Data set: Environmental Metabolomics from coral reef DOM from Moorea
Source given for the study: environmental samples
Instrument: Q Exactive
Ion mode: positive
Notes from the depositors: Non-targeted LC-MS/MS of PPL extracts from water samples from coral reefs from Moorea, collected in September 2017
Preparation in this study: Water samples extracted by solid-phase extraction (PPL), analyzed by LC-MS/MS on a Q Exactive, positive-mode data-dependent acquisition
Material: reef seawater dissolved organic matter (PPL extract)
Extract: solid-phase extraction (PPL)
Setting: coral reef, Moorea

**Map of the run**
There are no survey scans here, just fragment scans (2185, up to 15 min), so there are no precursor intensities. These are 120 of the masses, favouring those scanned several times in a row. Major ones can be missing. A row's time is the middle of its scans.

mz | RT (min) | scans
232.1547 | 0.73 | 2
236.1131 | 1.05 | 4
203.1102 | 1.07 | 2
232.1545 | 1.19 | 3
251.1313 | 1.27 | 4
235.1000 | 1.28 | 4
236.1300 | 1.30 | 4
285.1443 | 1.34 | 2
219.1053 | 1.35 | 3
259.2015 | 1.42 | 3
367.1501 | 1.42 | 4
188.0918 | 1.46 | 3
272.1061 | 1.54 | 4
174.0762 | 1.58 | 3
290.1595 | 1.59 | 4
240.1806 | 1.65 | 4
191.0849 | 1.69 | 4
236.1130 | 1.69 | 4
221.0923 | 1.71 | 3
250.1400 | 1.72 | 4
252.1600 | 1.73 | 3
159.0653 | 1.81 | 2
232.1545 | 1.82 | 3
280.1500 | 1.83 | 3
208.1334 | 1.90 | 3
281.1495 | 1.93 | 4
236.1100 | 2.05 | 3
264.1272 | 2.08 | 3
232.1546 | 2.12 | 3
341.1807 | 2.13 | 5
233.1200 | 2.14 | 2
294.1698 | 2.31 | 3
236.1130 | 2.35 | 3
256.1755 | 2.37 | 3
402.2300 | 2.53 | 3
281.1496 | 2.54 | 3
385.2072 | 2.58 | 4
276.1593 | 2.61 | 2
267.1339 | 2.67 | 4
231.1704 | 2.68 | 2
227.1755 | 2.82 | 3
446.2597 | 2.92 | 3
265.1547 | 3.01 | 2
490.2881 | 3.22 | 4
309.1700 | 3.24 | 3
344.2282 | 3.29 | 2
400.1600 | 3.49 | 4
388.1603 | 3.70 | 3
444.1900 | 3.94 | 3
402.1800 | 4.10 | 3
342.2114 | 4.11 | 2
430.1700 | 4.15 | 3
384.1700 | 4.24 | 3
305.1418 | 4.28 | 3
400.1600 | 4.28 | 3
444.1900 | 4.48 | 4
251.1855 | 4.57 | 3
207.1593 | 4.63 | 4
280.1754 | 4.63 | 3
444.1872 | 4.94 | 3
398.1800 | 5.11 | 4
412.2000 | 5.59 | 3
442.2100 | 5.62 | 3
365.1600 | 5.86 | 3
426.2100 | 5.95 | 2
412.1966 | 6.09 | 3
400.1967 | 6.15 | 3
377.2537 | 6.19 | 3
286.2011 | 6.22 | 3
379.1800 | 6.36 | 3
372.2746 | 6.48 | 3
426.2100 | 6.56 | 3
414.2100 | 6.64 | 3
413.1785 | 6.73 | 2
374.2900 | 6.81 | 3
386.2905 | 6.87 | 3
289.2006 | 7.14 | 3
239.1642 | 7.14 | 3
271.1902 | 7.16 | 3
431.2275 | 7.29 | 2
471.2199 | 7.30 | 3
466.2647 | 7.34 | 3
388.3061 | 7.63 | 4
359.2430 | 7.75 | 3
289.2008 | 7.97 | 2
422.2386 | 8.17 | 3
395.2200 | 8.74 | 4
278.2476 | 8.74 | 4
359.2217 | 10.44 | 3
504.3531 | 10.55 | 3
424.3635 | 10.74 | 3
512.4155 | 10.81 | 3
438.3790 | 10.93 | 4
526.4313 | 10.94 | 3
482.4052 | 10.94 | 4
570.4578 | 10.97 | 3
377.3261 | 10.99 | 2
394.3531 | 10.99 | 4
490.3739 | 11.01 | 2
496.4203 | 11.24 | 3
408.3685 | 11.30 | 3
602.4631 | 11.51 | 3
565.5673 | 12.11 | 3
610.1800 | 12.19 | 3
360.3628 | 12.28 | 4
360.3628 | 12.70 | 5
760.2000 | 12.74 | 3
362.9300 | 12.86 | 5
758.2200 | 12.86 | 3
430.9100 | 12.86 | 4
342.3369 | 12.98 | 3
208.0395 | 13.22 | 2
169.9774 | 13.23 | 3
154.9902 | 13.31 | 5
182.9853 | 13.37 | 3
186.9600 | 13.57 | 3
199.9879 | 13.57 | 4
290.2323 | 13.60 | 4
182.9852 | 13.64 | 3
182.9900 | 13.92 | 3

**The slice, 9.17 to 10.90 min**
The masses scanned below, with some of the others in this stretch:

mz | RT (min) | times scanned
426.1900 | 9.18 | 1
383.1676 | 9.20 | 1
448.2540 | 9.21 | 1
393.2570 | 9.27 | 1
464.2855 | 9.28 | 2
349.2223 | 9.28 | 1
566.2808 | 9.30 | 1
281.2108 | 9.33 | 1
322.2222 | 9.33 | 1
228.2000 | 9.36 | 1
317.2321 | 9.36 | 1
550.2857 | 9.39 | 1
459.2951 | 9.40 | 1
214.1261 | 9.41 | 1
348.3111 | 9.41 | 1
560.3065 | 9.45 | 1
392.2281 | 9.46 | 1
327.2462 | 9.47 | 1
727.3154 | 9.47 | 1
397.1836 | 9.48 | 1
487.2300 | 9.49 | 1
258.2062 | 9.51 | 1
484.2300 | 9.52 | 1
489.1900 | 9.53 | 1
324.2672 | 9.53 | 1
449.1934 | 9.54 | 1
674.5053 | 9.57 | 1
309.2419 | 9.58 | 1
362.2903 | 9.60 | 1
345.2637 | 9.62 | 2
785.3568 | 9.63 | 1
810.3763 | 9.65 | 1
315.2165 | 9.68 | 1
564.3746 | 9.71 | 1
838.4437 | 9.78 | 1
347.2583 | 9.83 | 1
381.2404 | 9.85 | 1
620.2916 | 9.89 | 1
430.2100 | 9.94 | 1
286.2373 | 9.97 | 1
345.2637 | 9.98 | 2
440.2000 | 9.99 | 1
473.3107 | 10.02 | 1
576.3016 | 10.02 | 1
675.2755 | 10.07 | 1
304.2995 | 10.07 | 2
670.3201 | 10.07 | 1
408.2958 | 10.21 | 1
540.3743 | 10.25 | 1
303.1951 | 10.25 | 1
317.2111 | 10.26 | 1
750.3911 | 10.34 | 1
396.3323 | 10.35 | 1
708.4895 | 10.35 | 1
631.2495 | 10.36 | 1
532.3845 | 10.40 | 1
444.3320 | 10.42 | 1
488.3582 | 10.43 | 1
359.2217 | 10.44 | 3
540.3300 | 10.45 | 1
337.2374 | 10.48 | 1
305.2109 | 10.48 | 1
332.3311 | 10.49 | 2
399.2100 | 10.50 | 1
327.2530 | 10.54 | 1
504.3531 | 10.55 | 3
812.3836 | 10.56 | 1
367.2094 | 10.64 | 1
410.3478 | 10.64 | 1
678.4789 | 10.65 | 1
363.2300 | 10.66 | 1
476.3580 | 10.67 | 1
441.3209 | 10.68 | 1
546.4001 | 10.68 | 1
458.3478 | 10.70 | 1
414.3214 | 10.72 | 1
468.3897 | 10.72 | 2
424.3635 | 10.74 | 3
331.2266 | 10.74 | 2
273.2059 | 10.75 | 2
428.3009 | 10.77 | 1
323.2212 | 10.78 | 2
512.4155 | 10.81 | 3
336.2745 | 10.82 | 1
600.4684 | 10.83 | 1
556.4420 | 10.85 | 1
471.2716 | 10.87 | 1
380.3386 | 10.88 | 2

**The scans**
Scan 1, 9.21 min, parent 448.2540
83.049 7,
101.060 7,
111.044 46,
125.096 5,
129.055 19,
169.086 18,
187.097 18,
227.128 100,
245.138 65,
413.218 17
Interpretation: Ion C21H38NO9+, likely [M+NH4]+ of C21H34O9; structure open. Confidence 0.91.
Peaks: 413.218 C21H33O8+ (H2O + NH3 lost); 245.138 C12H21O5+; 227.128 C12H19O4+; 187.097 C9H15O4+; 169.086 C9H13O3+; 129.055 C6H9O3+; 125.096 C8H13O+; 111.044 C6H7O2+; 101.060 C5H9O2+; 83.049 C5H7O+

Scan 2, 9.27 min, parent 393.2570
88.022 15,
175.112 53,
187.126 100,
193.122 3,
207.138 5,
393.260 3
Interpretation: Candidate ion formulas, none certain: C22H37N2O2S+, score 0.89. The first would be C22H36N2O2S as [M+H]+. Assuming C22H37N2O2S+: peaks explained: 207.138 C13H19O2+, 187.126 C9H19N2S+, 175.112 C12H15O+, 88.022 C3H6NS+. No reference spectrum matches.

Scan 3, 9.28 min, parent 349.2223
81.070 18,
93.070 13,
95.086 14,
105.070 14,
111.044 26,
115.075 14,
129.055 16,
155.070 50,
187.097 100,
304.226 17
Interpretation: Ion C17H33O7+, likely [M+H]+ of C17H32O7; structure open. Confidence 0.92.
Peaks: 187.097 C9H15O4+; 155.070 C8H11O3+; 129.055 C6H9O3+; 115.075 C6H11O2+; 111.044 C6H7O2+; 105.070 C8H9+; 95.086 C7H11+; 93.070 C7H9+; 81.070 C6H9+

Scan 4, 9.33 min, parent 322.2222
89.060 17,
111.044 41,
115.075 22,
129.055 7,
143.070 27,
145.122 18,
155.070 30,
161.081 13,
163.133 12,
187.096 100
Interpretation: The ion is C15H32NO6+. Confidence 1.00.
Peaks: 163.133 C8H19O3+; 161.081 C7H13O4+; 155.070 C8H11O3+; 145.122 C8H17O2+; 143.070 C7H11O3+; 129.055 C6H9O3+; 115.075 C6H11O2+; 111.044 C6H7O2+; 89.060 C4H9O2+

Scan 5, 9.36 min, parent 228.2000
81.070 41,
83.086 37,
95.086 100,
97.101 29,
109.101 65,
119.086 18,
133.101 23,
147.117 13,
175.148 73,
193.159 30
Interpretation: Formula: undetermined. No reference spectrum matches.

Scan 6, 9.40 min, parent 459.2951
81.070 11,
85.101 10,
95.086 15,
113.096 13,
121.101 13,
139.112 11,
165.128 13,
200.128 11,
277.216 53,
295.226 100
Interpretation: Tentative composition C24H43O8+. A better scan would help confirm this. Confidence 0.82.
Peaks: 295.226 C18H31O3+; 277.216 C18H29O2+; 165.128 C11H17O+; 139.112 C9H15O+; 121.101 C9H13+; 113.096 C7H13O+; 95.086 C7H11+; 85.101 C6H13+; 81.070 C6H9+

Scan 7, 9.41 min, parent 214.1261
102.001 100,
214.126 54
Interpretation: [M+H]+ of C11H19NOS, probably Octhilinone, CCCCCCCCn1sccc1=O. A better scan would help confirm this. Confidence 0.86.
Peaks: 214.126 C11H20NOS+ (precursor); 102.001 C3H4NOS+
Candidates for C11H19NOS [M+H]+, with the chance of each: Octhilinone, CCCCCCCCn1sccc1=O (0.86); 2-octoxy-1,3-thiazole, CCCCCCCCOc1nccs1 (0.03); not listed (0.11)

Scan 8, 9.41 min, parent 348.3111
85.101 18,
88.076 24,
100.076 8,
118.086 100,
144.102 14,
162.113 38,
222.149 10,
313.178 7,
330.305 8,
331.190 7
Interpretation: Low-mass fragments fit 162.113 C7H16NO3+, 144.102 C7H14NO2+, 118.086 C5H12NO2+, 100.076 C5H10NO+, 88.076 C4H10NO+, 85.101 C6H13+. Candidate ion formulas, none certain: C19H42NO4+, score 0.42. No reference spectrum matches.

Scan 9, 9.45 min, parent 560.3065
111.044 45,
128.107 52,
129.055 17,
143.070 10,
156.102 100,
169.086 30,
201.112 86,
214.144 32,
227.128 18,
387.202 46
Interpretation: Tentative composition C27H46NO11+. Confidence 0.82.
Peaks: 387.202 C19H31O8+; 227.128 C12H19O4+; 214.144 C11H20NO3+; 201.112 C10H17O4+; 169.086 C9H13O3+; 156.102 C8H14NO2+; 143.070 C7H11O3+; 129.055 C6H9O3+; 128.107 C7H14NO+; 111.044 C6H7O2+

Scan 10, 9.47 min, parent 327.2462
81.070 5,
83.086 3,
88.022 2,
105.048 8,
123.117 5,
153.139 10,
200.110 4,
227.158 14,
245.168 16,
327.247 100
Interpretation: Candidate ion formulas, none certain: C18H35N2OS+, score 0.86. The first would be C18H34N2OS as [M+H]+. Assuming C18H35N2OS+: assigned product ions: 245.168 C12H25N2OS+, 227.158 C12H23N2S+, 200.110 C10H18NOS+, 153.139 C9H17N2+, 123.117 C9H15+, 105.048 C3H9N2S+, 88.022 C3H6NS+, 83.086 C6H11+, 81.070 C6H9+. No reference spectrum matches.

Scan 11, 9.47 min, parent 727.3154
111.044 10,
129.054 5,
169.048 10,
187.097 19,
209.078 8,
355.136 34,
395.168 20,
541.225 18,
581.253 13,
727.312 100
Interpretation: Ion C33H52NaO16+, likely [M+Na]+ of C33H52O16; structure open. Another ion of the same compound would help confirm this. Confidence 0.75.
Peaks: 727.312 C33H52NaO16+ (precursor); 541.225 C24H38NaO12+; 395.168 C18H28NaO8+; 355.136 C15H24NaO8+; 209.078 C9H14NaO4+; 187.097 C9H15O4+; 169.048 C6H10NaO4+; 129.054 C6H9O3+; 111.044 C6H7O2+

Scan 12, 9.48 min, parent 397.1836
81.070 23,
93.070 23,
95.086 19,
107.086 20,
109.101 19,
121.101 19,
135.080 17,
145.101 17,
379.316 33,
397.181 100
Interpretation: Ion C18H30NaO8+, likely [M+Na]+ of C18H30O8; structure open. A better scan would help confirm this. Confidence 0.92.
Peaks: 397.181 C18H30NaO8+ (precursor); 145.101 C11H13+; 135.080 C9H11O+; 121.101 C9H13+; 109.101 C8H13+; 107.086 C8H11+; 95.086 C7H11+; 93.070 C7H9+; 81.070 C6H9+

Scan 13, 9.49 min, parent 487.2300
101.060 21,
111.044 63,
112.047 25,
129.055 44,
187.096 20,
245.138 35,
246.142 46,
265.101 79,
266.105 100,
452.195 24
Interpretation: Low-mass fragments fit 129.055 C6H9O3+, 111.044 C6H7O2+, 101.060 C5H9O2+. Formula: undetermined. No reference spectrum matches.

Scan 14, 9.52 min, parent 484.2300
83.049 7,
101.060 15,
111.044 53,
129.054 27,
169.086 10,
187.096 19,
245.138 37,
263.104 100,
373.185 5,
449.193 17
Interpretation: Neutral losses: H2O + NH3 to 449.193. Low-mass fragments fit 129.054 C6H9O3+, 111.044 C6H7O2+, 101.060 C5H9O2+, 83.049 C5H7O+. Candidate ion formulas, none certain: C20H39NO10P+, score 0.25. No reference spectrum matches.

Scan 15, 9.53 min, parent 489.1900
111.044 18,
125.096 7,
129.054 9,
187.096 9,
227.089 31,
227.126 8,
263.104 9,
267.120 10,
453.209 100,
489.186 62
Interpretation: Low-mass fragments fit 129.054 C6H9O3+, 125.096 C8H13O+, 111.044 C6H7O2+. Formula: undetermined. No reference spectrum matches.

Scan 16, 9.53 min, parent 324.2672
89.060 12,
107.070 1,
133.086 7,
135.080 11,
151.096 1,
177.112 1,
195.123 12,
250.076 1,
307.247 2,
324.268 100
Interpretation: Low-mass fragments fit 107.070 C4H11O3+, 89.060 C4H9O2+. Formula: undetermined. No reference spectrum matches.

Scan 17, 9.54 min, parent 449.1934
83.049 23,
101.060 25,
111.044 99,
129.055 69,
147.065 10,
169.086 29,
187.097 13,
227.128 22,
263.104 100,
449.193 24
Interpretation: Tentative composition C22H34KO7+. A better scan would help confirm this. Confidence 0.78.
Peaks: 449.193 C22H34KO7+ (precursor); 263.104 C13H20KO3+; 227.128 C12H19O4+; 187.097 C9H15O4+; 169.086 C9H13O3+; 147.065 C6H11O4+; 129.055 C6H9O3+; 111.044 C6H7O2+; 101.060 C5H9O2+; 83.049 C5H7O+

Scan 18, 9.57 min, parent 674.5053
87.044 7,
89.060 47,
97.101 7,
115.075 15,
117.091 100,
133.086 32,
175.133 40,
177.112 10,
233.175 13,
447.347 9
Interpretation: [M+NH4]+ of C33H68O12; probably PPG (11), CC(O)COC(C)COC(C)COC(C)COC(C)COC(C)COC(C)COC(C)COC(C)COC(C)COC(C)CO or a near isomer. Confidence 0.75. Class: Organooxygen compounds.
Peaks: 233.175 C12H25O4+; 177.112 C8H17O4+; 175.133 C9H19O3+; 133.086 C6H13O3+; 117.091 C6H13O2+; 115.075 C6H11O2+; 97.101 C7H13+; 89.060 C4H9O2+; 87.044 C4H7O2+
Candidates for C33H68O12 [M+NH4]+, with the chance of each: PPG (11), CC(O)COC(C)COC(C)COC(C)COC(C)COC(C)COC(C)COC(C)COC(C)COC(C)COC(C)CO (0.50); not listed (0.50)

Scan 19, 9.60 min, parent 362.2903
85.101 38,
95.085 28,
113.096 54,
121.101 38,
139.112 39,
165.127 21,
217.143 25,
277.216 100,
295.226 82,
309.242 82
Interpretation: A weak lead: FA 18:1;O3 methyl ester, C19H36O5, [M+NH4]+. Confidence 0.56.
Peaks: 309.242 C19H33O3+ (2 H2O + NH3 lost); 295.226 C18H31O3+; 277.216 C18H29O2+; 217.143 C11H21O4+; 165.127 C11H17O+; 139.112 C9H15O+; 121.101 C9H13+; 113.096 C7H13O+; 95.085 C7H11+; 85.101 C6H13+

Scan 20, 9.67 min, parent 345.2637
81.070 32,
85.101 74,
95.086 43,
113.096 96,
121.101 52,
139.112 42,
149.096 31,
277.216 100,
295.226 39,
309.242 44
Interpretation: Appears at about the same time as scan 19, and together they fit one molecule, C19H36O5, as [M+NH4]+ there and [M+H]+ here. A weak lead: FA 18:1;O3 methyl ester, C19H36O5, [M+H]+. Confidence 0.54.
Peaks: 309.242 C19H33O3+ (2 H2O lost); 295.226 C18H31O3+; 277.216 C18H29O2+; 149.096 C10H13O+; 139.112 C9H15O+; 121.101 C9H13+; 113.096 C7H13O+; 95.086 C7H11+; 85.101 C6H13+; 81.070 C6H9+

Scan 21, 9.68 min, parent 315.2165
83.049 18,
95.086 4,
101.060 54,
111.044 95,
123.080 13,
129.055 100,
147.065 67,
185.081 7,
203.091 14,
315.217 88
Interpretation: The ion is C17H31O5+. Confidence 0.98.
Peaks: 315.217 C17H31O5+ (precursor); 203.091 C9H15O5+; 185.081 C9H13O4+; 147.065 C6H11O4+; 129.055 C6H9O3+; 123.080 C8H11O+; 111.044 C6H7O2+; 101.060 C5H9O2+; 83.049 C5H7O+

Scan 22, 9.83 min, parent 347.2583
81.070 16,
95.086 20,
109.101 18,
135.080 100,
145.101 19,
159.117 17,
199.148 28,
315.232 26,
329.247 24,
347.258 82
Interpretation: The ion is C22H35O3+. Confidence 1.00.
Peaks: 347.258 C22H35O3+ (precursor); 329.247 C22H33O2+ (H2O lost); 315.232 C21H31O2+ (CH4O lost); 199.148 C15H19+; 159.117 C12H15+; 145.101 C11H13+; 135.080 C9H11O+; 109.101 C8H13+; 95.086 C7H11+; 81.070 C6H9+

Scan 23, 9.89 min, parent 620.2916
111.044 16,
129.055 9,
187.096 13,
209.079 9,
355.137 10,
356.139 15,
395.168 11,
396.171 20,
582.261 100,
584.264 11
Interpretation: Low-mass fragments fit 129.055 C6H9O3+, 111.044 C6H7O2+. Formula: undetermined. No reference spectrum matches.

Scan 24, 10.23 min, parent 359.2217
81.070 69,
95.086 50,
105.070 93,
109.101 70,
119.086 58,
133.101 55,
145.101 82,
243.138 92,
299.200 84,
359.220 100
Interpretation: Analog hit: FA 20:5;O | [M+H-H2O]+ | delta +58.0055 | +C2H2O2. (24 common, 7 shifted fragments) Ion formula C22H31O4+. Treat the relationship as a lead only.
Peaks: 359.220 C22H31O4+ (precursor); 299.200 C20H27O2+ (C2H4O2 lost); 243.138 C16H19O2+; 145.101 C11H13+; 133.101 C10H13+; 119.086 C9H11+; 109.101 C8H13+; 105.070 C8H9+; 95.086 C7H11+; 81.070 C6H9+

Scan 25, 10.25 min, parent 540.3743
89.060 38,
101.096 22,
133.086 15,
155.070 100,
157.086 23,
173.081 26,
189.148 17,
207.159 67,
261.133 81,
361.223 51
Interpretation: Ion C26H54NO10+, likely [M+NH4]+ of C26H50O10; structure open. Confidence 0.96.
Peaks: 261.133 C12H21O6+; 207.159 C10H23O4+; 189.148 C10H21O3+; 173.081 C8H13O4+; 157.086 C8H13O3+; 155.070 C8H11O3+; 133.086 C6H13O3+; 101.096 C6H13O+; 89.060 C4H9O2+
Candidates for C26H50O10 [M+NH4]+, with the chance of each: bis[2-[2-(2-butoxyethoxy)ethoxy]ethyl] hexanedioate, CCCCOCCOCCOCCOC(=O)CCCCC(=O)OCCOCCOCCOCCCC (0.47); not listed (0.53)

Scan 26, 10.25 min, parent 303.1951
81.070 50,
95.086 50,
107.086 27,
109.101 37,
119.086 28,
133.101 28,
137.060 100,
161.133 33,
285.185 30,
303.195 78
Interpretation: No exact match. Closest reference: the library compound, CC1CCC2(CO)C(C(=O)O)=CCCC2C1(C)CCC(CO)CCO ([M+H-2H2O]+ 319.2268), shifted by -16.0313 (-CH4). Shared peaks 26, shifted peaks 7. Ion formula C19H27O3+. Treat the relationship as a lead only.
Peaks: 303.195 C19H27O3+ (precursor); 285.185 C19H25O2+ (H2O lost); 161.133 C12H17+; 133.101 C10H13+; 119.086 C9H11+; 109.101 C8H13+; 107.086 C8H11+; 95.086 C7H11+; 81.070 C6H9+

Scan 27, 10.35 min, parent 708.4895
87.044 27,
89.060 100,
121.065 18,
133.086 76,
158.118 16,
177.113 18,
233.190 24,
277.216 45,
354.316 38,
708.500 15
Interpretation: The ion is C36H70NO12+. Confidence 0.99.
Peaks: 354.316 C25H40N+; 277.216 C18H29O2+; 233.190 C16H25O+; 177.113 C8H17O4+; 158.118 C8H16NO2+; 133.086 C6H13O3+; 121.065 C8H9O+; 89.060 C4H9O2+; 87.044 C4H7O2+

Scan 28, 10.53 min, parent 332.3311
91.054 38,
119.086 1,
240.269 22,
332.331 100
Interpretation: The ion is C23H42N+. Confidence 1.00. Class: Benzene and substituted derivatives.
Peaks: 332.331 C23H42N+ (precursor); 240.269 C16H34N+ (C7H8 lost); 91.054 C7H7+

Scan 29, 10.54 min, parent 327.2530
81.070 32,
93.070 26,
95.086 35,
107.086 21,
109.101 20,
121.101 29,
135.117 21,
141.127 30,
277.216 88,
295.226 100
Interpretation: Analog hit: methyl (2E,6E,10R)-10,11-dihydroxy-3,7,11-trimethyldodeca-2,6-dienoate | COC(=O)C=C(C)CCC=C(C)CCC(O)C(C)(C)O | [M+H]+ | delta +42.0470 | +C3H6. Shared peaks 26, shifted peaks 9. Ion C19H35O4+, neutral C19H34O4. The scaffold is a hypothesis.
Peaks: 295.226 C18H31O3+ (CH4O lost); 277.216 C18H29O2+; 135.117 C10H15+; 121.101 C9H13+; 109.101 C8H13+; 107.086 C8H11+; 95.086 C7H11+; 93.070 C7H9+; 81.070 C6H9+

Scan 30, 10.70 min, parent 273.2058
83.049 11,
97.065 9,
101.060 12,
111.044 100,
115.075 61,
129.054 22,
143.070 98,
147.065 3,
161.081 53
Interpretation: Ion C15H29O4+, likely [M+H]+ of C15H28O4; structure open. Confidence 0.99. Class: Fatty Acyls.
Peaks: 161.081 C7H13O4+; 143.070 C7H11O3+; 129.054 C6H9O3+; 115.075 C6H11O2+; 111.044 C6H7O2+; 101.060 C5H9O2+; 97.065 C6H9O+; 83.049 C5H7O+

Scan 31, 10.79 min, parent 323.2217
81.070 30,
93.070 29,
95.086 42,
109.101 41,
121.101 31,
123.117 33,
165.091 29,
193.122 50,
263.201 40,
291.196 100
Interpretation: The ion is C19H31O4+. Confidence 1.00.
Peaks: 291.196 C18H27O3+ (CH4O lost); 263.201 C17H27O2+ (C2H4O2 lost); 193.122 C12H17O2+; 165.091 C10H13O2+; 123.117 C9H15+; 121.101 C9H13+; 109.101 C8H13+; 95.086 C7H11+; 93.070 C7H9+; 81.070 C6H9+

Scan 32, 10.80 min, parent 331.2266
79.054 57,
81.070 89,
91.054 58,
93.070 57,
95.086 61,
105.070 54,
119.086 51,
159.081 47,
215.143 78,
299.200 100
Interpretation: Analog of 4-Androsten-11beta-ol-3,17-dione (CC12CC(O)C3C(CCC4=CC(=O)CCC43C)C1CCC2=O); mass difference +28.0313, +C2H4. 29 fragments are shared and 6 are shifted. That gives C21H30O3 ([M+H]+). The scaffold is a hypothesis.
Peaks: 159.081 C11H11O+; 119.086 C9H11+; 105.070 C8H9+; 95.086 C7H11+; 93.070 C7H9+; 91.054 C7H7+; 81.070 C6H9+; 79.054 C6H7+

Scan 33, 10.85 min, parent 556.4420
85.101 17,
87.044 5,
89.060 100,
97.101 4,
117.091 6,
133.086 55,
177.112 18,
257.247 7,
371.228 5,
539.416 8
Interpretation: [M+NH4]+ of C28H58O9; a weak lead is Octaethylene glycol monododecyl ether, CCCCCCCCCCCCOCCOCCOCCOCCOCCOCCOCCOCCO or something close to it. Confidence 0.58.
Peaks: 539.416 C28H59O9+ (NH3 lost); 371.228 C16H35O9+; 257.247 C16H33O2+; 177.112 C8H17O4+; 133.086 C6H13O3+; 117.091 C6H13O2+; 97.101 C7H13+; 89.060 C4H9O2+; 87.044 C4H7O2+; 85.101 C6H13+

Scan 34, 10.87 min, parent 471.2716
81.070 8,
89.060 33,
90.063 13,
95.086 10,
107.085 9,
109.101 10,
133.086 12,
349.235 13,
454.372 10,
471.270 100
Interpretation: Ion C26H40NaO6+, likely [M+Na]+ of C26H40O6; structure open. Confidence 0.96.
Peaks: 471.270 C26H40NaO6+ (precursor); 349.235 C19H34NaO4+; 109.101 C8H13+; 107.085 C8H11+; 95.086 C7H11+; 81.070 C6H9+

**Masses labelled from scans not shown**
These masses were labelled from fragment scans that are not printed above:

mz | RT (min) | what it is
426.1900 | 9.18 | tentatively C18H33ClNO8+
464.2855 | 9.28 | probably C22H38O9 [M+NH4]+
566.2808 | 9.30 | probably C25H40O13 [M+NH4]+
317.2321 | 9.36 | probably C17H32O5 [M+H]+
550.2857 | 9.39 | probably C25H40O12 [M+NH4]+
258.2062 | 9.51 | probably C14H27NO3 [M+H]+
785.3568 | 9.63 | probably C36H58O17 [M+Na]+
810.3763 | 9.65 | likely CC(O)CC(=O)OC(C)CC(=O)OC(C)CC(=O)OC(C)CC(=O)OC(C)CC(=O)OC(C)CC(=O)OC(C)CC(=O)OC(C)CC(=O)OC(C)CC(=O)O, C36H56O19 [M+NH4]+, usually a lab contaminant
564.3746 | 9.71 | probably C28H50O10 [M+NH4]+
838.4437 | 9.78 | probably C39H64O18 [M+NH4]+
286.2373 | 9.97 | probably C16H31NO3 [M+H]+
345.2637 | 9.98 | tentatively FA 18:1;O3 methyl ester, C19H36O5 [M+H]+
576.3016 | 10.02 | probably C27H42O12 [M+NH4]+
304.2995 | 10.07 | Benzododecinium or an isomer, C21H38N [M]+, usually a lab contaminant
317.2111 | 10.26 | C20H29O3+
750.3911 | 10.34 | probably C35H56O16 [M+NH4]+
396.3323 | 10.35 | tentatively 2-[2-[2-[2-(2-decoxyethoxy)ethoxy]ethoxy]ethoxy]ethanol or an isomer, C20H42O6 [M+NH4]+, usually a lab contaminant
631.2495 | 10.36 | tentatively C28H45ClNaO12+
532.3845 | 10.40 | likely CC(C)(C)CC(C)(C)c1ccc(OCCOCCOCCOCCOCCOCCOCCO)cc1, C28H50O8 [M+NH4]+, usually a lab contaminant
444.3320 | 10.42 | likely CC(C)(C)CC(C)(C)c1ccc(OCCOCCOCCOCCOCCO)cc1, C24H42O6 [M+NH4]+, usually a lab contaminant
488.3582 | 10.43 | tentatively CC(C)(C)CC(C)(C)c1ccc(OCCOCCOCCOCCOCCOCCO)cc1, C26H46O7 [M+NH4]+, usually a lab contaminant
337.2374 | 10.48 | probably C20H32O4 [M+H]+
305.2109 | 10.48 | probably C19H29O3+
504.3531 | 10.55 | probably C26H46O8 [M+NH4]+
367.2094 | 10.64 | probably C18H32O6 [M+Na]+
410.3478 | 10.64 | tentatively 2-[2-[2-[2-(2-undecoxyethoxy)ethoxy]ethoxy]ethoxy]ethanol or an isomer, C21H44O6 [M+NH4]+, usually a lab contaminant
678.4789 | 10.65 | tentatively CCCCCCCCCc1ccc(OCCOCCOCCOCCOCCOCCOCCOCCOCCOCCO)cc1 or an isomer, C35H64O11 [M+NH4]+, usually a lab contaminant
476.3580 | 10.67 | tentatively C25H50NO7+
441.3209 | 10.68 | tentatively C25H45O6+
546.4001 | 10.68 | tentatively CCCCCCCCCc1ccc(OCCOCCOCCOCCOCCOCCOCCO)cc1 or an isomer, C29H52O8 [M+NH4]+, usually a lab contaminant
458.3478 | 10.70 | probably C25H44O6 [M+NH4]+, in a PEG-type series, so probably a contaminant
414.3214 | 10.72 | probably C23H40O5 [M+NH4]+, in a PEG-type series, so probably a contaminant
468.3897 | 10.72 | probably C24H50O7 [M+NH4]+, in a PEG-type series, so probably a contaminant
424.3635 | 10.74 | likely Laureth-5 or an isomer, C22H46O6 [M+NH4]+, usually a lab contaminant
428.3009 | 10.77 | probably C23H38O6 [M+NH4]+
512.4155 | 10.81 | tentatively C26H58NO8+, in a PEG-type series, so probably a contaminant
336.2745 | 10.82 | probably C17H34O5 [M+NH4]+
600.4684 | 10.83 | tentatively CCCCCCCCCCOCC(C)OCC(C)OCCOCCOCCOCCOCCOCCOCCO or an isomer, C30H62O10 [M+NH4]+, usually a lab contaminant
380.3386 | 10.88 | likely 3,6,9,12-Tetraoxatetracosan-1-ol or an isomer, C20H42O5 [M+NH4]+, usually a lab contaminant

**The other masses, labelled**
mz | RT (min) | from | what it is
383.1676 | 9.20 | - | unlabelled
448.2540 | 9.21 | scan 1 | probably C21H34O9 [M+NH4]+
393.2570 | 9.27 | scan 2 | unlabelled
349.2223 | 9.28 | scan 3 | probably C17H32O7 [M+H]+
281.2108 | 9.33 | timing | probably [M+H-2H2O]+ of the molecule that gives 317.2321 (C17H32O5)
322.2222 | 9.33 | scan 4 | C15H32NO6+
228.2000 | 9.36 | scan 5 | unlabelled
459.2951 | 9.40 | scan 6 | tentatively C24H43O8+
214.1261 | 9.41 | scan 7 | likely Octhilinone, C11H19NOS [M+H]+, usually a lab contaminant
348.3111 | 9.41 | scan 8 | unlabelled
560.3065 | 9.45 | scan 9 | tentatively C27H46NO11+
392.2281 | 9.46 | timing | probably [M+NH4]+ of the molecule that gives 397.1836 (C18H30O8)
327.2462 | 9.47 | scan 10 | unlabelled
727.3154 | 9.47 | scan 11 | probably C33H52O16 [M+Na]+
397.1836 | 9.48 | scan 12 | probably C18H30O8 [M+Na]+
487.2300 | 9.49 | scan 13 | unlabelled
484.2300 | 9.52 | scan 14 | unlabelled
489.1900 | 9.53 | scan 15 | unlabelled
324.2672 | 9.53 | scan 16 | unlabelled
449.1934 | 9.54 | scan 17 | tentatively C22H34KO7+
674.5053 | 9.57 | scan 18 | likely PPG (11) or an isomer, C33H68O12 [M+NH4]+, usually a lab contaminant
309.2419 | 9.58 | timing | probably [M+H-2H2O]+ of the molecule that gives 345.2637 (tentatively FA 18:1;O3 methyl ester)
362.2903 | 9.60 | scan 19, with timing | probably [M+NH4]+ of the molecule that gives 345.2637 (tentatively FA 18:1;O3 methyl ester)
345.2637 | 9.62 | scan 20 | tentatively FA 18:1;O3 methyl ester, C19H36O5 [M+H]+
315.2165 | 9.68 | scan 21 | C17H31O5+
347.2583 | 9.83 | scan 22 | C22H35O3+
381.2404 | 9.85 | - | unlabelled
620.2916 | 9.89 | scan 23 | unlabelled
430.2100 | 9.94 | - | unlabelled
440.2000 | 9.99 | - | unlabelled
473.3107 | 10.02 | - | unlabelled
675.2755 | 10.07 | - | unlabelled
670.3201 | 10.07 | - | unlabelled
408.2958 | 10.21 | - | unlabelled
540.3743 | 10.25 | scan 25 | probably C26H50O10 [M+NH4]+
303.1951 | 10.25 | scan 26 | C19H27O3+
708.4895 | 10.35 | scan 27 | C36H70NO12+
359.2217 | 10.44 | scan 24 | C22H31O4+
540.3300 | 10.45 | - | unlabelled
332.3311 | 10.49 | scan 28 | C23H42N+
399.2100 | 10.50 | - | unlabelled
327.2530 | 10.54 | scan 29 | probably C19H34O4 [M+H]+
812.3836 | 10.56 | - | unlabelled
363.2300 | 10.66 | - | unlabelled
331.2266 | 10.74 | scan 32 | probably C21H30O3 [M+H]+
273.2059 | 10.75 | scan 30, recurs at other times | probably C15H28O4 [M+H]+ (perhaps background, or a peak's tail)
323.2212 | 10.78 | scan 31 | C19H31O4+
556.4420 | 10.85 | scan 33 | tentatively Octaethylene glycol monododecyl ether or an isomer, C28H58O9 [M+NH4]+, usually a lab contaminant
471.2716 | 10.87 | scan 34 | probably C26H40O6 [M+Na]+

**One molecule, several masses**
- At 9.36 min, 2 masses probably come from one molecule, C17H32O5: 317.2321 [M+H]+ and 281.2108 [M+H-2H2O]+.
- At 9.48 min, 2 masses probably come from one molecule, C18H30O8: 397.1836 [M+Na]+ and 392.2281 [M+NH4]+.
- At 9.62 min, 3 masses probably come from one molecule, tentatively FA 18:1;O3 methyl ester (C19H36O5): 345.2637 [M+H]+, 362.2903 [M+NH4]+ and 309.2419 [M+H-2H2O]+.